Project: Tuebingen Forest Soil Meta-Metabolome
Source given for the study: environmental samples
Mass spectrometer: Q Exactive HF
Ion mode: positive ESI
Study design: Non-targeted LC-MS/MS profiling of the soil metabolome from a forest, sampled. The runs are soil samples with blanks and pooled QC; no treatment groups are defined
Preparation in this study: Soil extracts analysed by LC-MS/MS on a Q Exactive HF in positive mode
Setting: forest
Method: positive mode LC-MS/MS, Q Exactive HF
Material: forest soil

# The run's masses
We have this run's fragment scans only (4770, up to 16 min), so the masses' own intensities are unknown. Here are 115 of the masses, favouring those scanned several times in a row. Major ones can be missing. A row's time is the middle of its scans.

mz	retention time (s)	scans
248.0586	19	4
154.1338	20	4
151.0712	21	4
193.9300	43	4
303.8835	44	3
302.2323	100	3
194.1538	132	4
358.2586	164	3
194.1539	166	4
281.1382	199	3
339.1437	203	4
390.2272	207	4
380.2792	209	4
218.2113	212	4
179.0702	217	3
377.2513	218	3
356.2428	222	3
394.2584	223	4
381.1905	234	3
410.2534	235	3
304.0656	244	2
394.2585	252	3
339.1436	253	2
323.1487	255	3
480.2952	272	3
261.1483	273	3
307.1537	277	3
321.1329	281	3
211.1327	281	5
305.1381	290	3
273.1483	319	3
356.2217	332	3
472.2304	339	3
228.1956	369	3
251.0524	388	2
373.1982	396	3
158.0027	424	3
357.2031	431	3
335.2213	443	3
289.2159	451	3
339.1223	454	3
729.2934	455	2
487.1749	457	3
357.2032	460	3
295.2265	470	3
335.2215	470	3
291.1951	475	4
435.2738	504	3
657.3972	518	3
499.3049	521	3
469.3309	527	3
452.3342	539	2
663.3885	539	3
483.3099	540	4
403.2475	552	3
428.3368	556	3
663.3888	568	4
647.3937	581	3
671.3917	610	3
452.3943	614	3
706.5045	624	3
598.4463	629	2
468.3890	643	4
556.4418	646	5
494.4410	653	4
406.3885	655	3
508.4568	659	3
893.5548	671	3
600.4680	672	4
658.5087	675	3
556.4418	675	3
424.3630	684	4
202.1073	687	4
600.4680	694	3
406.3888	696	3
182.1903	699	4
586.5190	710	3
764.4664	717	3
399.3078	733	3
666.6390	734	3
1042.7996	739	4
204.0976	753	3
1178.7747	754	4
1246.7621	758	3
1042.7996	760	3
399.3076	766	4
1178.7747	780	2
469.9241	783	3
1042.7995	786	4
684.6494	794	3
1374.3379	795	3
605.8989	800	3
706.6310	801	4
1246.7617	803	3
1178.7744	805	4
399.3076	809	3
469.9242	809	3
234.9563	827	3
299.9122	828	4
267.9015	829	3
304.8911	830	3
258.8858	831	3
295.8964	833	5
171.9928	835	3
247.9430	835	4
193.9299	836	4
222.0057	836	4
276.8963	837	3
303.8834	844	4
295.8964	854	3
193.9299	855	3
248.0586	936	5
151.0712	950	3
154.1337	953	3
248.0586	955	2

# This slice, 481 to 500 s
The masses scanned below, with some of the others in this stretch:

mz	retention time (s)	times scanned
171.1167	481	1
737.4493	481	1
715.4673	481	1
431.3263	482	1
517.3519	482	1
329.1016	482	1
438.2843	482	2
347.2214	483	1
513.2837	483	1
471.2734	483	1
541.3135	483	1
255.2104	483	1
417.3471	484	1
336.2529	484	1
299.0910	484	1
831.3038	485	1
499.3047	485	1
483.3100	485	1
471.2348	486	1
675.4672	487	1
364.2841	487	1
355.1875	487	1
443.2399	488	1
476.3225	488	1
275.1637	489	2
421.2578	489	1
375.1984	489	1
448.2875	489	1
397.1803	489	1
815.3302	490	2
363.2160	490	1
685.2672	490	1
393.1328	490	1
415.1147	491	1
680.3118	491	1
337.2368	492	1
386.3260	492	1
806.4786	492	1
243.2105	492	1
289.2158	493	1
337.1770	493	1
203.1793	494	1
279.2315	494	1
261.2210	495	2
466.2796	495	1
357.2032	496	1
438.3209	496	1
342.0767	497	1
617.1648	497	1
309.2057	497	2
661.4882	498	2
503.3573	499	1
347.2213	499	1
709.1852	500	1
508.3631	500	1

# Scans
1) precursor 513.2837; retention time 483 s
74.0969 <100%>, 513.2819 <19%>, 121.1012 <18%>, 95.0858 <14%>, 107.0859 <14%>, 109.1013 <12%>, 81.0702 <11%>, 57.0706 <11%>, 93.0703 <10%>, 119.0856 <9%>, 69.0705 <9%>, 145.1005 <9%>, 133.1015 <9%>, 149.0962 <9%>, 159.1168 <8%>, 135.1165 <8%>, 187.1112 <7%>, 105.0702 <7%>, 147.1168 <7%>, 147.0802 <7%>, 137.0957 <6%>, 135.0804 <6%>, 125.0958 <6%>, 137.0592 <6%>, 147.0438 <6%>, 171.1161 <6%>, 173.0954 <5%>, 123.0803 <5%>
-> Fragments with one fitting formula: 147.0802 C10H11O+, 135.0804 C9H11O+, 125.0958 C8H13O+, 123.0803 C8H11O+, 119.0856 C9H11+, 109.1013 C8H13+, 107.0859 C8H11+, 105.0702 C8H9+, 95.0858 C7H11+, 93.0703 C7H9+, 81.0702 C6H9+.

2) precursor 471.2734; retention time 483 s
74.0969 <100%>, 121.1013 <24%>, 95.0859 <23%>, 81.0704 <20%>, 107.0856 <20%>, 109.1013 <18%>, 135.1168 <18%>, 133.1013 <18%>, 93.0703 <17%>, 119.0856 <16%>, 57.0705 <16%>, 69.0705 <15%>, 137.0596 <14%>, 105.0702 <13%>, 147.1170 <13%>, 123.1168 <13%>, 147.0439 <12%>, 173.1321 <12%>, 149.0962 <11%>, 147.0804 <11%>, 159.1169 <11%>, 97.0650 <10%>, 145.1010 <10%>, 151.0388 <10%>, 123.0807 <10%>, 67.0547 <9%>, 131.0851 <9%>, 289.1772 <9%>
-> Ion formula probably C26H40NaO6+.
Peak formulas, by exact mass: 57.0705: C4H9+; 67.0547: C5H7+; 69.0705: C5H9+; 81.0704: C6H9+; 93.0703: C7H9+; 95.0859: C7H11+; 97.0650: C6H9O+; 105.0702: C8H9+; 107.0856: C8H11+; 109.1013: C8H13+; 119.0856: C9H11+; 123.0807: C8H11O+; 123.1168: C9H15+; 137.0596: C8H9O2+; 147.0439: C9H7O2+; 147.0804: C10H11O+; 151.0388: C8H7O3+; 289.1772: C16H26NaO3+

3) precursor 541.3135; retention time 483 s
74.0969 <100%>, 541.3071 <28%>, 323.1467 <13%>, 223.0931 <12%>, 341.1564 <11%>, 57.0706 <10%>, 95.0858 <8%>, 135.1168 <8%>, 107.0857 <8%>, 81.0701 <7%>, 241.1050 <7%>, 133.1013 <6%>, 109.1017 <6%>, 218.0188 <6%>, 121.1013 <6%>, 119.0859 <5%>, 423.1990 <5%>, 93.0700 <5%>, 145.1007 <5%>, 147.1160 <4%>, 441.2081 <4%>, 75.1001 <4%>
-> Fragments with one fitting formula: 119.0859 C9H11+, 109.1017 C8H13+, 107.0857 C8H11+, 95.0858 C7H11+, 81.0701 C6H9+.

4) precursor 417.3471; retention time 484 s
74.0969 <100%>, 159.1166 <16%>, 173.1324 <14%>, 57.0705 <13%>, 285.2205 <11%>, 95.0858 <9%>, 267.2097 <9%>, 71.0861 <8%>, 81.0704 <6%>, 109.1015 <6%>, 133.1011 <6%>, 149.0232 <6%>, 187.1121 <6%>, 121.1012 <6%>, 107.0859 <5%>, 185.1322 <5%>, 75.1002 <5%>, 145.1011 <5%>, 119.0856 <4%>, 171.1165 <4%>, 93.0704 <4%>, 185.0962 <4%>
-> Fragments with one fitting formula: 109.1015 C8H13+, 107.0859 C8H11+, 95.0858 C7H11+.

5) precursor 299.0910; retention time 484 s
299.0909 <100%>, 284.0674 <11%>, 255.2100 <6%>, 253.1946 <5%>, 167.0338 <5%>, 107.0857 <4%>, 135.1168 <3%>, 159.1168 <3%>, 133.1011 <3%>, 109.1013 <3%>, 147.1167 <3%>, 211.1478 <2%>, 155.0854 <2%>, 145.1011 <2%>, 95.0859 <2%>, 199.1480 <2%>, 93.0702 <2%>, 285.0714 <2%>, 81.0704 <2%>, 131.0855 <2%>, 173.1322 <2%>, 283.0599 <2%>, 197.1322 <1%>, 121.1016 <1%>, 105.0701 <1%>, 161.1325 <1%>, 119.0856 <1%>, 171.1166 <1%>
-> Likely formula C17H14O5 ([M+H]+, ion C17H15O5+).

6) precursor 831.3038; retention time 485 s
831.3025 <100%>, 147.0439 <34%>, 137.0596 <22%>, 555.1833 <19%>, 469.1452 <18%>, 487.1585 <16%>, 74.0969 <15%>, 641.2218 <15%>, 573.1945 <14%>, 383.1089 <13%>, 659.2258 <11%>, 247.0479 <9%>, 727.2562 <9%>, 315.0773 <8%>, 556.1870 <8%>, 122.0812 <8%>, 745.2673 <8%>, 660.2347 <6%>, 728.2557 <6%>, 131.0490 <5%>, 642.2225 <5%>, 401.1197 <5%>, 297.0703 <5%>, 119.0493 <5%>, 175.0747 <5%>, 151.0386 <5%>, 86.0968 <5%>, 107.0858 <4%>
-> Fragments with one fitting formula: 151.0386 C8H7O3+, 122.0812 C4H12NO3+, 107.0858 C8H11+, 86.0968 C5H12N+, 74.0969 C4H12N+.

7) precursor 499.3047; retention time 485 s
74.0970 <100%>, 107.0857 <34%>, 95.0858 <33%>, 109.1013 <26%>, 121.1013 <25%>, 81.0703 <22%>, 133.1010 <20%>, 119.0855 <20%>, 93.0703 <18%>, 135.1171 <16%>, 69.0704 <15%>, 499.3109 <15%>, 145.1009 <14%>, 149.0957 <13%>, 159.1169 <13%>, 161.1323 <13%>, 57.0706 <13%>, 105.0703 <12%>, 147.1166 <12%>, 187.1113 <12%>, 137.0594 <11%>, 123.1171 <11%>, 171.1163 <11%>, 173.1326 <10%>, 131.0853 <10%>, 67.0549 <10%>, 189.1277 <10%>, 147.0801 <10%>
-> Ion formula probably C30H43O6+.
Peak formulas, by exact mass: 57.0706: C4H9+; 67.0549: C5H7+; 69.0704: C5H9+; 81.0703: C6H9+; 93.0703: C7H9+; 95.0858: C7H11+; 105.0703: C8H9+; 107.0857: C8H11+; 109.1013: C8H13+; 119.0855: C9H11+; 123.1171: C9H15+; 137.0594: C8H9O2+; 147.0801: C10H11O+; 161.1323: C12H17+; 187.1113: C13H15O+; 189.1277: C13H17O+; 499.3109: C30H43O6+ precursor

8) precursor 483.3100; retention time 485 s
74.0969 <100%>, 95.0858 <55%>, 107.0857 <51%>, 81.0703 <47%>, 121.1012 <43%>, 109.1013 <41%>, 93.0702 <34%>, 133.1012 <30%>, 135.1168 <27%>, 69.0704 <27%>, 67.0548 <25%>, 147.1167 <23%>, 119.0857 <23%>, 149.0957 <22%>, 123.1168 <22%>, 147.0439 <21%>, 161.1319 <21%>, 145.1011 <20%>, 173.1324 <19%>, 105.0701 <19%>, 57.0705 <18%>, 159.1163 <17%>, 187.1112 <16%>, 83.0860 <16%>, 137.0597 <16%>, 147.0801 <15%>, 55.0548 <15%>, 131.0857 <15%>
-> Ion formula probably C30H43O5+. Another ion of the same compound would help confirm this.
Peak formulas, by exact mass: 55.0548: C4H7+; 57.0705: C4H9+; 67.0548: C5H7+; 69.0704: C5H9+; 81.0703: C6H9+; 83.0860: C6H11+; 93.0702: C7H9+; 95.0858: C7H11+; 105.0701: C8H9+; 107.0857: C8H11+; 109.1013: C8H13+; 119.0857: C9H11+; 123.1168: C9H15+; 137.0597: C8H9O2+; 147.0439: C9H7O2+; 147.0801: C10H11O+; 161.1319: C12H17+; 187.1112: C13H15O+

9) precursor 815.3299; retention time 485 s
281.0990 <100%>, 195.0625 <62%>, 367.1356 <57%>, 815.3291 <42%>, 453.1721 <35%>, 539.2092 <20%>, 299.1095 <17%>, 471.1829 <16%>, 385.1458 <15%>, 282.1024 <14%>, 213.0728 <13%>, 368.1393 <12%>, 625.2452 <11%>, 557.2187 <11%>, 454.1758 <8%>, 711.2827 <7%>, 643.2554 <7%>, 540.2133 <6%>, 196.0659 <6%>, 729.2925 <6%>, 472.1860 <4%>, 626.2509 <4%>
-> Likely CC(O)CC(=O)OC(C)CC(=O)OC(C)CC(=O)OC(C)CC(=O)OC(C)CC(=O)OC(C)CC(=O)OC(C)CC(=O)OC(C)CC(=O)OC(C)CC(=O)O (C36H56O19, [M+Na]+). Likely class: Carboxylic acids and derivatives.
Structure candidates for C36H56O19 [M+Na]+, most likely first: CC(O)CC(=O)OC(C)CC(=O)OC(C)CC(=O)OC(C)CC(=O)OC(C)CC(=O)OC(C)CC(=O)OC(C)CC(=O)OC(C)CC(=O)OC(C)CC(=O)O (0.78); none of these (0.22)
Peak formulas, by exact mass: 195.0625: C8H12NaO4+; 213.0728: C8H14NaO5+; 281.0990: C12H18NaO6+; 299.1095: C12H20NaO7+; 367.1356: C16H24NaO8+; 453.1721: C20H30NaO10+; 471.1829: C20H32NaO11+; 539.2092: C24H36NaO12+; 625.2452: C28H42NaO14+; 711.2827: C32H48NaO16+; 729.2925: C32H50NaO17+ loss of C4H6O2; 815.3291: C36H56NaO19+ precursor

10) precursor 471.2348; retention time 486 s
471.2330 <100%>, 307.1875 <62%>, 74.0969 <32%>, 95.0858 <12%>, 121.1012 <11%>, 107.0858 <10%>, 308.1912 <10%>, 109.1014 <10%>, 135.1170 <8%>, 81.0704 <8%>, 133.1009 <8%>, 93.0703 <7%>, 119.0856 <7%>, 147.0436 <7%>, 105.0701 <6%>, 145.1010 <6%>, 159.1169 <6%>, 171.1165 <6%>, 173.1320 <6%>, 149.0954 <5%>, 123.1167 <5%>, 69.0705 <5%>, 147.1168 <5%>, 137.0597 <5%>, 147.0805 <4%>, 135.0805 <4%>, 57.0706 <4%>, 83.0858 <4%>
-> Likely formula C25H36O7 ([M+Na]+, ion C25H36NaO7+).
Peak formulas, by exact mass: 57.0706: C4H9+; 69.0705: C5H9+; 81.0704: C6H9+; 83.0858: C6H11+; 93.0703: C7H9+; 95.0858: C7H11+; 105.0701: C8H9+; 107.0858: C8H11+; 109.1014: C8H13+; 119.0856: C9H11+; 123.1167: C9H15+; 135.0805: C9H11O+; 137.0597: C8H9O2+; 147.0436: C9H7O2+; 147.0805: C10H11O+; 307.1875: C16H28NaO4+; 471.2330: C25H36NaO7+ precursor

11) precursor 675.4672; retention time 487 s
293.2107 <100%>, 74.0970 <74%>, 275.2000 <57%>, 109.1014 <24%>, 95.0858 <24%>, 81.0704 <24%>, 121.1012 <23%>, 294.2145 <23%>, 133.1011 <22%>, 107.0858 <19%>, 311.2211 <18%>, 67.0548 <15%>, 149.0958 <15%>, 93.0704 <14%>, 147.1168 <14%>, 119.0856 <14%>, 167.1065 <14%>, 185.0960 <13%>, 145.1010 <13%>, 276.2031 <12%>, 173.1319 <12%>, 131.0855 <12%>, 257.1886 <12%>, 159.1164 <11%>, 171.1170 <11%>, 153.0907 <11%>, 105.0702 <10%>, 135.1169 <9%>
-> Fragments with one fitting formula: 119.0856 C9H11+, 109.1014 C8H13+, 107.0858 C8H11+, 105.0702 C8H9+, 95.0858 C7H11+, 81.0704 C6H9+.

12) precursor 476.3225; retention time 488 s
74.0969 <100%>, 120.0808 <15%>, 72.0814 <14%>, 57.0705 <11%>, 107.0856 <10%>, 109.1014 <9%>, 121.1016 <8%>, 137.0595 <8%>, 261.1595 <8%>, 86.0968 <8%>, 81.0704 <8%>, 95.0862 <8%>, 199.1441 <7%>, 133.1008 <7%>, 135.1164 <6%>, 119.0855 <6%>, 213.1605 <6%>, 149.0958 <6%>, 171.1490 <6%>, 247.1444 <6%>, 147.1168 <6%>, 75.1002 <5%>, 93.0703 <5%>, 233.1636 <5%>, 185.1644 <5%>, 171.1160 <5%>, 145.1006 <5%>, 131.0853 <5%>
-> Fragments with one fitting formula: 171.1490 C9H19N2O+, 120.0808 C8H10N+, 119.0855 C9H11+, 109.1014 C8H13+, 107.0856 C8H11+, 93.0703 C7H9+, 86.0968 C5H12N+, 81.0704 C6H9+.

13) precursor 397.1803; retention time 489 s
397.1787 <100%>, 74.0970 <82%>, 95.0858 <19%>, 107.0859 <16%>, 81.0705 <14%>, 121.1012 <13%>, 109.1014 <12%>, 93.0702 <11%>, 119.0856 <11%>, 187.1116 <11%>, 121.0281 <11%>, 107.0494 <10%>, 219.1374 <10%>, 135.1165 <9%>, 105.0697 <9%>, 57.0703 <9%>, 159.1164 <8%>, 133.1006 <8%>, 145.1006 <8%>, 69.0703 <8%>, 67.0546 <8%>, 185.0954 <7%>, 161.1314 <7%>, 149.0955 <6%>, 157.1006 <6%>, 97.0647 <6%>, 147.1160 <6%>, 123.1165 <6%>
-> Fragments with one fitting formula: 123.1165 C9H15+, 121.0281 C7H5O2+, 119.0856 C9H11+, 109.1014 C8H13+, 107.0859 C8H11+, 107.0494 C7H7O+, 105.0697 C8H9+, 97.0647 C6H9O+, 95.0858 C7H11+, 93.0702 C7H9+, 69.0703 C5H9+, 67.0546 C5H7+, 57.0703 C4H9+.

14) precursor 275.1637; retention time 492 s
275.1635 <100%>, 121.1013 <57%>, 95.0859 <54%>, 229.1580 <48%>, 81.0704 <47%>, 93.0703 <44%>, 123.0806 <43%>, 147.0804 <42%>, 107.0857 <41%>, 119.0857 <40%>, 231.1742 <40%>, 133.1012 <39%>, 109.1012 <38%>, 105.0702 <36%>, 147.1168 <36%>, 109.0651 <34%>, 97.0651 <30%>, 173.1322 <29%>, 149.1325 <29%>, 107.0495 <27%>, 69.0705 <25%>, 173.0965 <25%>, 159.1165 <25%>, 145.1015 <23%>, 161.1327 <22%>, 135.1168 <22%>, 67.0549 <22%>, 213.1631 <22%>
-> Likely formula C17H22O3 ([M+H]+, ion C17H23O3+).
Structure candidates for C17H22O3 [M+H]+, most likely first: Podocarpic acid, CC1(C(=O)O)CCCC2(C)c3cc(O)ccc3CCC12 (0.26); none of these (0.74)
Peak formulas, by exact mass: 67.0549: C5H7+; 69.0705: C5H9+; 81.0704: C6H9+; 93.0703: C7H9+; 95.0859: C7H11+; 97.0651: C6H9O+; 105.0702: C8H9+; 107.0495: C7H7O+; 107.0857: C8H11+; 109.0651: C7H9O+; 109.1012: C8H13+; 119.0857: C9H11+; 123.0806: C8H11O+; 147.0804: C10H11O+; 149.1325: C11H17+; 161.1327: C12H17+; 173.0965: C12H13O+; 213.1631: C16H21+ loss of CH2O3; 229.1580: C16H21O+ loss of CH2O2; 231.1742: C16H23O+ loss of CO2; 275.1635: C17H23O3+ precursor

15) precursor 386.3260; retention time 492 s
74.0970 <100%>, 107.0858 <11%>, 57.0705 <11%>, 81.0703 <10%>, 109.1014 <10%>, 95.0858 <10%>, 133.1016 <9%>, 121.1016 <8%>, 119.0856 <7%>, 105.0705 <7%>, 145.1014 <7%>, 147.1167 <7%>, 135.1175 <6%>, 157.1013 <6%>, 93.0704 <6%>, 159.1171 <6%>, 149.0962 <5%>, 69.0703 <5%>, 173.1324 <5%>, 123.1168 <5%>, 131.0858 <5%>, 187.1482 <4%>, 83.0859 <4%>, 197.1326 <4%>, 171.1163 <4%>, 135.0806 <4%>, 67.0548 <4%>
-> Ion formula probably C22H44NO4+. The call may need more than this one scan.
Peak formulas, by exact mass: 57.0705: C4H9+; 67.0548: C5H7+; 69.0703: C5H9+; 74.0970: C4H12N+; 81.0703: C6H9+; 83.0859: C6H11+; 93.0704: C7H9+; 95.0858: C7H11+; 105.0705: C8H9+; 107.0858: C8H11+; 109.1014: C8H13+; 119.0856: C9H11+; 123.1168: C9H15+; 135.0806: C9H11O+; 157.1013: C12H13+; 187.1482: C14H19+; 197.1326: C15H17+

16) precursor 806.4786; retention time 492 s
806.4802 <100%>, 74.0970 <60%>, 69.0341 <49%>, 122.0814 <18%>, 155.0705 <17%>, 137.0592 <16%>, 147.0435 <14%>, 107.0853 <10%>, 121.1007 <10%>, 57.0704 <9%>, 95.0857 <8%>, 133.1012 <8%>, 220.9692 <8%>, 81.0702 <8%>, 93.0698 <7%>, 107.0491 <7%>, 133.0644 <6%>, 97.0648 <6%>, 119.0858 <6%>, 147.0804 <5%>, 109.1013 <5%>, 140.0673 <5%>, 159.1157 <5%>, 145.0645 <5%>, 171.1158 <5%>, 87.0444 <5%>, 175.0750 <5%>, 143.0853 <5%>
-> Fragments with one fitting formula: 155.0705 C8H11O3+, 145.0645 C10H9O+, 143.0853 C11H11+, 133.0644 C9H9O+, 122.0814 C4H12NO3+, 119.0858 C9H11+, 109.1013 C8H13+, 107.0853 C8H11+, 107.0491 C7H7O+, 97.0648 C6H9O+, 95.0857 C7H11+, 93.0698 C7H9+, 87.0444 C4H7O2+, 81.0702 C6H9+.

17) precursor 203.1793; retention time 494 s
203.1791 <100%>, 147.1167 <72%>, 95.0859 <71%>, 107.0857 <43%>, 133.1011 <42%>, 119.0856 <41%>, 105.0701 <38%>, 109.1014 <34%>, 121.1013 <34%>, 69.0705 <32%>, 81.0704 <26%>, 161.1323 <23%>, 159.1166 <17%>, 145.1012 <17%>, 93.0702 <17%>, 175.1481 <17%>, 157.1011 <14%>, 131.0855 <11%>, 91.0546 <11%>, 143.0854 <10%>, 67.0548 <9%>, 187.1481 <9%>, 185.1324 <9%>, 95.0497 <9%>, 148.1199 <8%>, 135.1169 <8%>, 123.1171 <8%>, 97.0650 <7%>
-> Ion formula C15H23+; adduct and structure open.
Peak formulas, by exact mass: 67.0548: C5H7+; 69.0705: C5H9+; 81.0704: C6H9+; 91.0546: C7H7+; 93.0702: C7H9+; 95.0859: C7H11+; 105.0701: C8H9+ loss of C7H14; 107.0857: C8H11+ loss of C7H12; 109.1014: C8H13+ loss of C7H10; 119.0856: C9H11+ loss of C6H12; 123.1171: C9H15+ loss of C6H8; 161.1323: C12H17+ loss of C3H6; 175.1481: C13H19+ loss of C2H4; 187.1481: C14H19+ loss of CH4; 203.1791: C15H23+ precursor

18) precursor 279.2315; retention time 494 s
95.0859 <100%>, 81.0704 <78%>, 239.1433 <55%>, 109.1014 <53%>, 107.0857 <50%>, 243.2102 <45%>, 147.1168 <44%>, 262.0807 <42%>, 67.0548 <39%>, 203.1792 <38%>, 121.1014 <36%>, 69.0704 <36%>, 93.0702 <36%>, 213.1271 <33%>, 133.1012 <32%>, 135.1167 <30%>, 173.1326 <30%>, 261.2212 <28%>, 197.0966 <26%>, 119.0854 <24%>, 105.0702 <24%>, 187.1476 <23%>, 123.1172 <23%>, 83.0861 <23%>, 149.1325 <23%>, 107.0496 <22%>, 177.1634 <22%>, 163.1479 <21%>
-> Ion formula C18H31O2+; adduct and structure open.
Peak formulas, by exact mass: 67.0548: C5H7+; 69.0704: C5H9+; 81.0704: C6H9+; 83.0861: C6H11+; 93.0702: C7H9+; 95.0859: C7H11+; 105.0702: C8H9+; 107.0496: C7H7O+; 107.0857: C8H11+; 109.1014: C8H13+; 119.0854: C9H11+; 123.1172: C9H15+; 149.1325: C11H17+; 163.1479: C12H19+; 177.1634: C13H21+; 203.1792: C15H23+ loss of C3H8O2; 243.2102: C18H27+ loss of 2 H2O; 261.2212: C18H29O+ loss of H2O

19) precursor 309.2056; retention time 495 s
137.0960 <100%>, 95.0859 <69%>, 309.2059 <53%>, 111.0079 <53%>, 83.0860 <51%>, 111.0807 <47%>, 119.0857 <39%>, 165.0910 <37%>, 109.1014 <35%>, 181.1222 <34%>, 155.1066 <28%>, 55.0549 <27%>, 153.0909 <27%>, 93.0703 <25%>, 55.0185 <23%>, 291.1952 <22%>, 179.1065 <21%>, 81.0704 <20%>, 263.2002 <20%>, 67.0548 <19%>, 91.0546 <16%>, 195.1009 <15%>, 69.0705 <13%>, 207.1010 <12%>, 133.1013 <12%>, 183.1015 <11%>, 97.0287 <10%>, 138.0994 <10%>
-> Ion formula C18H29O4+; adduct and structure open.
Peak formulas, by exact mass: 55.0185: C3H3O+; 55.0549: C4H7+; 67.0548: C5H7+; 69.0705: C5H9+; 81.0704: C6H9+; 83.0860: C6H11+; 91.0546: C7H7+; 93.0703: C7H9+; 95.0859: C7H11+; 97.0287: C5H5O2+; 109.1014: C8H13+; 111.0079: C5H3O3+; 111.0807: C7H11O+; 119.0857: C9H11+; 137.0960: C9H13O+; 153.0909: C9H13O2+; 155.1066: C9H15O2+; 165.0910: C10H13O2+; 179.1065: C11H15O2+; 181.1222: C11H17O2+; 183.1015: C10H15O3+; 195.1009: C11H15O3+; 207.1010: C12H15O3+; 263.2002: C17H27O2+ loss of CH2O2; 291.1952: C18H27O3+ loss of H2O; 309.2059: C18H29O4+ precursor

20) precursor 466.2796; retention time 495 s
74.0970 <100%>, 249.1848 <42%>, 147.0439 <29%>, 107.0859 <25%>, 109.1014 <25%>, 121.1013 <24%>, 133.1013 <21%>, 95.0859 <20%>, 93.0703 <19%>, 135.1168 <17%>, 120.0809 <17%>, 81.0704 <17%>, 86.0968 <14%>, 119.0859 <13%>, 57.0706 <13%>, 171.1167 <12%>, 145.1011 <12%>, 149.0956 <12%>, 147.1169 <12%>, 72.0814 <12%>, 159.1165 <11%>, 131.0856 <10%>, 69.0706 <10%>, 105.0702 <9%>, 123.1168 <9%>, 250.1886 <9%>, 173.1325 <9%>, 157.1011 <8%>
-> Ion formula C25H40NO7+; adduct and structure open.
Peak formulas, by exact mass: 57.0706: C4H9+; 69.0706: C5H9+; 81.0704: C6H9+; 93.0703: C7H9+; 95.0859: C7H11+; 105.0702: C8H9+; 107.0859: C8H11+; 109.1014: C8H13+; 119.0859: C9H11+; 123.1168: C9H15+; 147.0439: C9H7O2+; 157.1011: C12H13+; 249.1848: C16H25O2+

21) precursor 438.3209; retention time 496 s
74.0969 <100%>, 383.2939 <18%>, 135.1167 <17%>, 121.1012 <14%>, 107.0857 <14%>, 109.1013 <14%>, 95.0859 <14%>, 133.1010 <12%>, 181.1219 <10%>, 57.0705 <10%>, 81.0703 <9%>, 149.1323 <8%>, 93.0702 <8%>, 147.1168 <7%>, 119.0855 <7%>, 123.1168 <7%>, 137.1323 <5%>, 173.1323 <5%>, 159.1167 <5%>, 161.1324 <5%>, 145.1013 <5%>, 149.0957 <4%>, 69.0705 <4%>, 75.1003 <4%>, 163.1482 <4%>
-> Ion formula C25H44NO5+; adduct and structure open.
Peak formulas, by exact mass: 57.0705: C4H9+; 69.0705: C5H9+; 81.0703: C6H9+; 93.0702: C7H9+; 95.0859: C7H11+; 107.0857: C8H11+; 109.1013: C8H13+; 119.0855: C9H11+; 123.1168: C9H15+; 137.1323: C10H17+; 149.1323: C11H17+; 161.1324: C12H17+; 163.1482: C12H19+; 181.1219: C11H17O2+

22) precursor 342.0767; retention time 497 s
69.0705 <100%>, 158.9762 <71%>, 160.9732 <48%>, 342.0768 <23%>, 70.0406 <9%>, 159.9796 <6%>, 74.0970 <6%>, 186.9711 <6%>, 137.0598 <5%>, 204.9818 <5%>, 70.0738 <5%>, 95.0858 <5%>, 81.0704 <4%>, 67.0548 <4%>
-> Likely Propiconazole, CCCC1COC(Cn2cncn2)(c2ccc(Cl)cc2Cl)O1 (C15H17Cl2N3O2, [M+H]+).
Structure candidates for C15H17Cl2N3O2 [M+H]+, most likely first: Propiconazole, CCCC1COC(Cn2cncn2)(c2ccc(Cl)cc2Cl)O1 (0.77); none of these (0.23)
Peak formulas, by exact mass: 67.0548: C5H7+; 69.0705: C5H9+; 74.0970: C4H12N+; 81.0704: C6H9+; 95.0858: C7H11+; 137.0598: C8H9O2+; 158.9762: C7H5Cl2+; 186.9711: C8H5Cl2O+; 204.9818: C8H7Cl2O2+; 342.0768: C15H18Cl2N3O2+ precursor

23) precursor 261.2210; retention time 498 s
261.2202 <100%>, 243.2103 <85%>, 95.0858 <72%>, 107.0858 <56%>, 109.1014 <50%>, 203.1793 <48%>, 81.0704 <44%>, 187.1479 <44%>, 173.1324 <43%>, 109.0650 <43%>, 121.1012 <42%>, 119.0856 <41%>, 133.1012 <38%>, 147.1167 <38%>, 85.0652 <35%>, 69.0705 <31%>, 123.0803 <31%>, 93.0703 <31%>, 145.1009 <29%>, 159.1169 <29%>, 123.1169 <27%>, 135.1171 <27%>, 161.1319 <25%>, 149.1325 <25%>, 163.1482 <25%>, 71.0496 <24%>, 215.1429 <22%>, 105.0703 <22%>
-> Ion formula C18H29O+; adduct and structure open.
Peak formulas, by exact mass: 69.0705: C5H9+; 71.0496: C4H7O+; 81.0704: C6H9+; 85.0652: C5H9O+; 93.0703: C7H9+; 95.0858: C7H11+; 105.0703: C8H9+; 107.0858: C8H11+; 109.0650: C7H9O+; 109.1014: C8H13+; 119.0856: C9H11+; 123.0803: C8H11O+; 123.1169: C9H15+; 149.1325: C11H17+; 161.1319: C12H17+; 163.1482: C12H19+ loss of C6H10O; 187.1479: C14H19+ loss of C4H10O; 203.1793: C15H23+ loss of C3H6O; 243.2103: C18H27+ loss of H2O; 261.2202: C18H29O+ precursor

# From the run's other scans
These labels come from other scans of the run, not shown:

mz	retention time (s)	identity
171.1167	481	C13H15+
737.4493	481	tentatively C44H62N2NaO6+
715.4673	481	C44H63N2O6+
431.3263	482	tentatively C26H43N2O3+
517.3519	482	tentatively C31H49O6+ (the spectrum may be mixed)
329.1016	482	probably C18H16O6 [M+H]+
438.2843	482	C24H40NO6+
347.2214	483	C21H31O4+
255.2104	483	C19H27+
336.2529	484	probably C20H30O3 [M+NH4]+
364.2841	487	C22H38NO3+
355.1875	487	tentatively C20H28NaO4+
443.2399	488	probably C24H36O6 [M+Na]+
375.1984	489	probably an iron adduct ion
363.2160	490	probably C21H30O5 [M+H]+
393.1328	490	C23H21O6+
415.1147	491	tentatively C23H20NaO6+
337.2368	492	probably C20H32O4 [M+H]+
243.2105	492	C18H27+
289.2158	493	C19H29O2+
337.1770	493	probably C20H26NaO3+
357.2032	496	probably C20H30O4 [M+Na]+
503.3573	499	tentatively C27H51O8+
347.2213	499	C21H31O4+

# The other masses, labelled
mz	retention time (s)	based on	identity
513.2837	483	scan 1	unassigned
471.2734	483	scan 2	tentatively C26H40NaO6+
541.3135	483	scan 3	unassigned
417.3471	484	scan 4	unassigned
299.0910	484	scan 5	probably C17H14O5 [M+H]+
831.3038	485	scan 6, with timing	probably [M+K]+ of the molecule that gives 815.3302 (C36H56O19), usually a lab contaminant
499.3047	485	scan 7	tentatively C30H43O6+
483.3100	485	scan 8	tentatively C30H43O5+
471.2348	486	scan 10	probably C25H36O7 [M+Na]+
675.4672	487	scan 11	unassigned
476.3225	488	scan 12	unassigned
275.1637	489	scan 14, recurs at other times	probably C17H22O3 [M+H]+ (perhaps background, or a peak's tail)
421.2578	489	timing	probably [M+H]+ of the molecule that gives 443.2399 (C24H36O6)
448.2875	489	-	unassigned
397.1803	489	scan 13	unassigned
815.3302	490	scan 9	likely CC(O)CC(=O)OC(C)CC(=O)OC(C)CC(=O)OC(C)CC(=O)OC(C)CC(=O)OC(C)CC(=O)OC(C)CC(=O)OC(C)CC(=O)OC(C)CC(=O)O, C36H56O19 [M+Na]+, usually a lab contaminant
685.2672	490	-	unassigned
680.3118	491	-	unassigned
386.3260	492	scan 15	tentatively C22H44NO4+
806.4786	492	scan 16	unassigned
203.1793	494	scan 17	C15H23+
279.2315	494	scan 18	C18H31O2+
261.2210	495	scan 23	C18H29O+
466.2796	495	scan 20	C25H40NO7+
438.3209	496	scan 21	C25H44NO5+
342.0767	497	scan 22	likely Propiconazole, C15H17Cl2N3O2 [M+H]+
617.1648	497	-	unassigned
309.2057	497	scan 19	C18H29O4+
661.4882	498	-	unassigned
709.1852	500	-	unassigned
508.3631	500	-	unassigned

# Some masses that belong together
- At 488 s, 2 masses probably come from one molecule, C24H36O6: 443.2399 [M+Na]+ and 421.2578 [M+H]+.
- At 490 s, 2 masses probably come from one molecule, likely CC(O)CC(=O)OC(C)CC(=O)OC(C)CC(=O)OC(C)CC(=O)OC(C)CC(=O)OC(C)CC(=O)OC(C)CC(=O)OC(C)CC(=O)OC(C)CC(=O)O (C36H56O19), usually a lab contaminant: 815.3302 [M+Na]+ and 831.3038 [M+K]+.